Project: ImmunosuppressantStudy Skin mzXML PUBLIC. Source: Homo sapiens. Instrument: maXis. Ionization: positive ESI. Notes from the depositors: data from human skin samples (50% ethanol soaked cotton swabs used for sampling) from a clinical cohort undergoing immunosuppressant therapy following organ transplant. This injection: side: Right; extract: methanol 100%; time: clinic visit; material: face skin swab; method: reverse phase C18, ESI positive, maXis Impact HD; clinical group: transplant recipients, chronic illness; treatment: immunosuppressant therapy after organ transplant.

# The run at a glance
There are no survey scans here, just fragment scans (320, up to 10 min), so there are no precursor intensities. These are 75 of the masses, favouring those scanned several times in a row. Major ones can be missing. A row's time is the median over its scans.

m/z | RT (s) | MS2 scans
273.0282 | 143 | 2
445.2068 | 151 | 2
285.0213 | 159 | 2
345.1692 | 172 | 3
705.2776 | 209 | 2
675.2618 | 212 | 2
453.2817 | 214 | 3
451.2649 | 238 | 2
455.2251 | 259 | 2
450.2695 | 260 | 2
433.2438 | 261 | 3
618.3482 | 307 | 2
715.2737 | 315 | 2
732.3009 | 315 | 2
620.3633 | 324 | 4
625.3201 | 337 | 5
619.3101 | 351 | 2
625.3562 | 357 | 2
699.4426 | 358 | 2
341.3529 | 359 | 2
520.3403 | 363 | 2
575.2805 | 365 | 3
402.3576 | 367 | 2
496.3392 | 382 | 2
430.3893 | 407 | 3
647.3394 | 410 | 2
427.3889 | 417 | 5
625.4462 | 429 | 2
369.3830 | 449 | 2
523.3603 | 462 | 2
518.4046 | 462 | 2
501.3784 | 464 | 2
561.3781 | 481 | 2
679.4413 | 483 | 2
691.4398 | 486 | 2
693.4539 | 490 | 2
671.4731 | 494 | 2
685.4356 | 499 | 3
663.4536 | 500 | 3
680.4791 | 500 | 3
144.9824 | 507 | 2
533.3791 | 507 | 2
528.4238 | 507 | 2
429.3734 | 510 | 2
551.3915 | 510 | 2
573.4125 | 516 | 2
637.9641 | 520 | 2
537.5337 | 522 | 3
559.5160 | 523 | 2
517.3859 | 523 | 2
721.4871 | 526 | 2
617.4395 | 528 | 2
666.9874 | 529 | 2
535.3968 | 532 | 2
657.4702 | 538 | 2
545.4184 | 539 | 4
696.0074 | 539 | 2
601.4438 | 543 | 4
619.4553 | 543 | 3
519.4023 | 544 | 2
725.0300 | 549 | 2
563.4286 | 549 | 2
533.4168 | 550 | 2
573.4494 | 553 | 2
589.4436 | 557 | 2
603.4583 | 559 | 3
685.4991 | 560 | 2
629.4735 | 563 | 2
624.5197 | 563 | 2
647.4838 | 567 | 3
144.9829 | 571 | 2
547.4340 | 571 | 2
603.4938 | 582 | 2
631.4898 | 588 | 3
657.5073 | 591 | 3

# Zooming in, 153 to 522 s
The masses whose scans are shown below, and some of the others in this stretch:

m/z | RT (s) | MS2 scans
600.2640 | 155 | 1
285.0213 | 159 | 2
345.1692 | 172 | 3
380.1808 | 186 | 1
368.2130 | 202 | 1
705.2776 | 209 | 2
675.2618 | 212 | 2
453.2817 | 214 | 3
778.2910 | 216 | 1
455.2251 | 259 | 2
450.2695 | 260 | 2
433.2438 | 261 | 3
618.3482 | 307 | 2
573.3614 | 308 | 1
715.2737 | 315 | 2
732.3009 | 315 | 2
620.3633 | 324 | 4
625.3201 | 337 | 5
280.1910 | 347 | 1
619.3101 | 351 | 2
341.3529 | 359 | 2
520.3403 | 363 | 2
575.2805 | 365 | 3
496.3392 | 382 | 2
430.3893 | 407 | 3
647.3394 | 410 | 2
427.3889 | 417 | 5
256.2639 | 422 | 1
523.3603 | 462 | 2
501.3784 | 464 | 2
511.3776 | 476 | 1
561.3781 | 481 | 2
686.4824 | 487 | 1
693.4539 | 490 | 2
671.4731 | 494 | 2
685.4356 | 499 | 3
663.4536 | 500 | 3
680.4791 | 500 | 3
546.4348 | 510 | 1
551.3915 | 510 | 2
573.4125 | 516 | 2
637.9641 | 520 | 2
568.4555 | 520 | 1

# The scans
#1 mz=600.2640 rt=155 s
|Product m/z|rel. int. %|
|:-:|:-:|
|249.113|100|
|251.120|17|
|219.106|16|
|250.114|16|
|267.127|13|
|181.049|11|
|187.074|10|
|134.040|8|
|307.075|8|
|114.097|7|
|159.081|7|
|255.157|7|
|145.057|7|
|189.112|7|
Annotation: Likely formula C28H38O13 ([M+NH4]+, ion C28H42NO13+). Confidence 1.00. Likely class: Lignan glycosides.
Ranked candidates for C28H38O13 [M+NH4]+:
  Lyoniresinol 9'-glucoside, COc1cc(C2c3c(cc(OC)c(O)c3OC)CC(CO)C2COC2OC(CO)C(O)C(O)C2O)cc(OC)c1O: 0.27
  COc1cc(C2c3cc(OC)c(OC4OC(CO)C(O)C(O)C4O)c(OC)c3CC(CO)C2CO)cc(OC)c1O: 0.09
  COc1cc(C2c3c(cc(OC)c(OC)c3O)CC(CO)C2COC2OC(CO)C(O)C(O)C2O)cc(OC)c1O: 0.09
  Lyoniresinol 9-glucoside, COc1cc(C2c3c(cc(OC)c(O)c3OC)CC(COC3OC(CO)C(O)C(O)C3O)C2CO)cc(OC)c1O: 0.09
  COc1cc(C2c3c(cc(OC)c(OC)c3O)CC(COC3OC(CO)C(O)C(O)C3O)C2CO)cc(O)c1OC: 0.08
  not listed: 0.38

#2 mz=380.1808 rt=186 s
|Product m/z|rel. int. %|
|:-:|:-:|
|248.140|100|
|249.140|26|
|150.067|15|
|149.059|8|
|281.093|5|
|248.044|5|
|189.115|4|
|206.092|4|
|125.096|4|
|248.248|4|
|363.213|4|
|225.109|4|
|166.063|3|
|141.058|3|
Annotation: Assigned product ions: 281.093 C16H13N2O3+, 249.140 C17H17N2+, 248.140 C13H18N3O2+, 206.092 C10H12N3O2+, 150.067 C7H8N3O+, 149.059 C9H9O2+. Likely CCCCCC(=O)Cc1cnc2ccn(C3OC(CO)C(O)C3O)c(=O)n12 (C18H25N3O6, [M+H]+). Confidence 0.72. Likely class: Pyrimidine nucleosides.
Ranked candidates for C18H25N3O6 [M+H]+:
  CCCCCC(=O)Cc1cnc2ccn(C3OC(CO)C(O)C3O)c(=O)n12: 0.72
  not listed: 0.28

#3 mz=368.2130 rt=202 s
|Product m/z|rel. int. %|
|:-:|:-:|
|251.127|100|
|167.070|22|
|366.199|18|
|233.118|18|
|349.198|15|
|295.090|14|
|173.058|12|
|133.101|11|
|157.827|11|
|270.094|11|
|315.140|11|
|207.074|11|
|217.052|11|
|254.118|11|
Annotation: Fragments with one fitting formula: 133.101 C10H13+.

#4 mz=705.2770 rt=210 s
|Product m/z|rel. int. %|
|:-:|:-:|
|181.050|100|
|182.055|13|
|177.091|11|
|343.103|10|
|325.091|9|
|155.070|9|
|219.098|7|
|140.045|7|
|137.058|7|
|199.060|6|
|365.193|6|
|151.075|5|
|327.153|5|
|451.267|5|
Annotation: Likely formula C35H44O15 ([M+H]+, ion C35H45O15+). Confidence 0.89. Likely class: Lignan glycosides. This scan alone may not settle the call.
Ranked candidates for C35H44O15 [M+H]+:
  COc1cc(CC(CO)C(CO)Cc2ccc(OC3OC(COC(=O)c4cc(OC)c(O)c(OC)c4)C(O)C(O)C3O)c(OC)c2)ccc1O (in silico): 0.13
  not listed: 0.87

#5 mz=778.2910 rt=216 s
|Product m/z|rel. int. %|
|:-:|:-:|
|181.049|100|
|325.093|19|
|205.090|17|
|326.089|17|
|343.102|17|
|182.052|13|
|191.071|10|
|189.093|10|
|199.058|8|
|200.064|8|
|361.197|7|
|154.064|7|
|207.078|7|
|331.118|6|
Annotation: Tentative composition C37H48NO17+. Confidence 0.80.

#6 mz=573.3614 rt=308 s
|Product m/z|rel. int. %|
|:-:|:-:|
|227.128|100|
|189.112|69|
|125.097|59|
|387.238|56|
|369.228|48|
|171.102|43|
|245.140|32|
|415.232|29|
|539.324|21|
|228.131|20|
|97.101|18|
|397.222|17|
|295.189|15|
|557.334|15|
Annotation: Tentative composition C30H53O10+. This ion alone may not settle the call. Confidence 0.66.

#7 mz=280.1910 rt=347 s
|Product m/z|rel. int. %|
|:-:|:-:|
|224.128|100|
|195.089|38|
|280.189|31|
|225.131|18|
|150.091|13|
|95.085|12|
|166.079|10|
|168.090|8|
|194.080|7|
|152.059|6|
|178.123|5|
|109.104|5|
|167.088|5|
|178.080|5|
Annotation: Assigned ions: 224.128 C12H18NO3+, 150.091 C9H12NO+, 95.085 C7H11+. Likely formula C16H25NO3 ([M+H]+, ion C16H26NO3+). Confidence 0.91.

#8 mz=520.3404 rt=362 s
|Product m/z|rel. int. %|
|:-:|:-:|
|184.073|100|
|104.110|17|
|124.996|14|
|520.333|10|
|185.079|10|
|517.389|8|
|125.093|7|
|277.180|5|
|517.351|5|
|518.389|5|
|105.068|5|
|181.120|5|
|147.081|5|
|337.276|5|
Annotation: Likely formula C26H50NO7P ([M+H]+, ion C26H51NO7P+). Confidence 0.81. Likely class: Glycerophospholipids.

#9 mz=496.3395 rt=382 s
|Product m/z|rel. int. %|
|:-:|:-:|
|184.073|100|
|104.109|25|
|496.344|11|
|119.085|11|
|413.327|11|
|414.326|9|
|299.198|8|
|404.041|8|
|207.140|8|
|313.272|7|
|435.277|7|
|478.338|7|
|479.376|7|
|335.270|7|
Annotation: Fragments: 299.198 C13H32O5P+, 184.073 C5H15NO4P+, 119.085 C9H11+. Ion formula C24H51NO7P+; adduct and structure open. Confidence 0.99. Likely class: Glycerophospholipids.

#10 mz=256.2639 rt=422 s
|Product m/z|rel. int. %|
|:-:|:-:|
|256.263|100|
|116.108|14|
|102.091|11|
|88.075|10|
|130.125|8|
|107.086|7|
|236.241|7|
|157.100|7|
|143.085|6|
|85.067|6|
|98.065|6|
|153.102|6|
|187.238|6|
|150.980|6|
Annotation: Likely formula C16H33NO ([M+H]+, ion C16H34NO+).

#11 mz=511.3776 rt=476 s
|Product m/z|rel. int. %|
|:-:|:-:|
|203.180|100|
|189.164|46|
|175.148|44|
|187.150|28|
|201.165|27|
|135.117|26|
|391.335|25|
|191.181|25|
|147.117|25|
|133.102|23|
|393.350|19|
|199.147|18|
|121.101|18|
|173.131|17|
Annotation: Ion formula C33H51O4+; adduct and structure open. Confidence 1.00. Likely class: Prenol lipids.

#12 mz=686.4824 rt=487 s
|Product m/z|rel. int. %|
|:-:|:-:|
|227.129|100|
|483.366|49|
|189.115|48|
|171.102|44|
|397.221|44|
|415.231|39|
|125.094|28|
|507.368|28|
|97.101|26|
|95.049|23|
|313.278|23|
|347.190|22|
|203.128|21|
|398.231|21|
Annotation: Ion formula C37H68NO10+; adduct and structure open. Confidence 0.93. Likely class: Glycerolipids. This ion alone may not settle the call.

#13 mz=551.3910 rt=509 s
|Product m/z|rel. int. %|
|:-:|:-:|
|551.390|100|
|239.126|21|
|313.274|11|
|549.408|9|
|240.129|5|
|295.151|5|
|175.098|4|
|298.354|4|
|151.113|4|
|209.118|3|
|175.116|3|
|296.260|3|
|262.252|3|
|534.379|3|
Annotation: Tentative composition C30H56NaO7+.

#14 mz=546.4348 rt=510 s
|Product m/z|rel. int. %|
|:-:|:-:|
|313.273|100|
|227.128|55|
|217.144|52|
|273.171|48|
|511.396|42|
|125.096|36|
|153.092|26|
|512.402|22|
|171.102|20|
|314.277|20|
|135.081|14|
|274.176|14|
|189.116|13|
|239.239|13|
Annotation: Likely formula C30H56O7 ([M+NH4]+, ion C30H60NO7+). Confidence 0.93. Likely class: Glycerolipids.
Ranked candidates for C30H56O7 [M+NH4]+:
  CCCCCCCCCCCCCCCC(=O)OCC(CO)OC(=O)CCCCCCCC(=O)OCC (in silico): 0.06
  CCCCCCCCCCCCCCCC(=O)OC(CO)COC(=O)CCCCCCCC(=O)OCC (in silico): 0.06
  CCCCCCCCCCCCCCCC(=O)OCC(O)COC(=O)CCCCCCCC(=O)OCC (in silico): 0.04
  not listed: 0.84

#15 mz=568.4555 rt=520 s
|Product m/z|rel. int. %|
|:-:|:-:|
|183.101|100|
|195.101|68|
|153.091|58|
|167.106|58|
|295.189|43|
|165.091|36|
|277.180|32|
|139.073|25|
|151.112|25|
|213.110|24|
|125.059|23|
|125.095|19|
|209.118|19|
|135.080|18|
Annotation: Peaks explained: 195.101 C11H15O3+, 183.101 C10H15O3+, 153.091 C9H13O2+. Likely formula C33H58O6 ([M+NH4]+, ion C33H62NO6+). Confidence 0.92.

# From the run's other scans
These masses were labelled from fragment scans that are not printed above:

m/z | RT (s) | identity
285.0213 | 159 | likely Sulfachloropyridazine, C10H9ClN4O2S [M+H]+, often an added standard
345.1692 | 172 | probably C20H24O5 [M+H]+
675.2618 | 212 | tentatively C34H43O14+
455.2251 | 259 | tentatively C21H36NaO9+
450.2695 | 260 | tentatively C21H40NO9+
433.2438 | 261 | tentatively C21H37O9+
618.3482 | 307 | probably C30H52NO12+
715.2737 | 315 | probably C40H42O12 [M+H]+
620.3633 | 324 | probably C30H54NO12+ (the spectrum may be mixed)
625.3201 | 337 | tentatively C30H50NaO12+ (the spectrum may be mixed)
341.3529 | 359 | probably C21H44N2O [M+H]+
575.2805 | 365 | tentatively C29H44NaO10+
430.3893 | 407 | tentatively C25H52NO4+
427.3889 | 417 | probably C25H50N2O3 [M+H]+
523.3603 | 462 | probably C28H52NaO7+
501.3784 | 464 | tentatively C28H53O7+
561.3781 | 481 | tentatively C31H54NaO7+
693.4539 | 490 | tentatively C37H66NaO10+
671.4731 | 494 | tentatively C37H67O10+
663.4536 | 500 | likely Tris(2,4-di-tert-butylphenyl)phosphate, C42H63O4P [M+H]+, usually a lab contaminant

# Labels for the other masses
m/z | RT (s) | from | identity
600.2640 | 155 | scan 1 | probably C28H38O13 [M+NH4]+
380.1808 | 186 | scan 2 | likely CCCCCC(=O)Cc1cnc2ccn(C3OC(CO)C(O)C3O)c(=O)n12, C18H25N3O6 [M+H]+
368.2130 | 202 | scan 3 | unknown
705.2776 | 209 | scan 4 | probably C35H44O15 [M+H]+
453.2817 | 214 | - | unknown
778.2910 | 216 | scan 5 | tentatively C37H48NO17+
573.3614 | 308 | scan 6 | tentatively C30H53O10+
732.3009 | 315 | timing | probably [M+NH4]+ of the molecule that gives 715.2737 (C40H42O12)
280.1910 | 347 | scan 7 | probably C16H25NO3 [M+H]+
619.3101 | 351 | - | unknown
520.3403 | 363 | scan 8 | probably C26H50NO7P [M+H]+
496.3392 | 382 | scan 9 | C24H51NO7P+
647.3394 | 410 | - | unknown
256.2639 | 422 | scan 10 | probably C16H33NO [M+H]+
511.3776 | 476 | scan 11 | C33H51O4+
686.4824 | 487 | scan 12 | probably C37H68NO10+
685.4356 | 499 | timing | probably [M+Na]+ of the molecule that gives 663.4536 (likely Tris(2,4-di-tert-butylphenyl)phosphate), usually a lab contaminant
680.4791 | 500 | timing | probably [M+NH4]+ of the molecule that gives 663.4536 (likely Tris(2,4-di-tert-butylphenyl)phosphate), usually a lab contaminant
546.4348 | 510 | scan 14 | probably C30H56O7 [M+NH4]+
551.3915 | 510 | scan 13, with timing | probably [M+Na]+ of the molecule that gives 546.4348 (C30H56O7)
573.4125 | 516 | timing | probably [M+Na]+ of the molecule that gives 568.4555 (C33H58O6)
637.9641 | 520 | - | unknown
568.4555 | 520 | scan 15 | probably C33H58O6 [M+NH4]+

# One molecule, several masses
- At 315 s, 2 masses probably come from one molecule, C40H42O12: 715.2737 [M+H]+ and 732.3009 [M+NH4]+.
- At 500 s, 3 masses probably come from one molecule, likely Tris(2,4-di-tert-butylphenyl)phosphate (C42H63O4P), usually a lab contaminant: 663.4536 [M+H]+, 685.4356 [M+Na]+ and 680.4791 [M+NH4]+.
- At 510 s, 2 masses probably come from one molecule, C30H56O7: 546.4348 [M+NH4]+ and 551.3915 [M+Na]+.
- At 520 s, 2 masses probably come from one molecule, C33H58O6: 568.4555 [M+NH4]+ and 573.4125 [M+Na]+.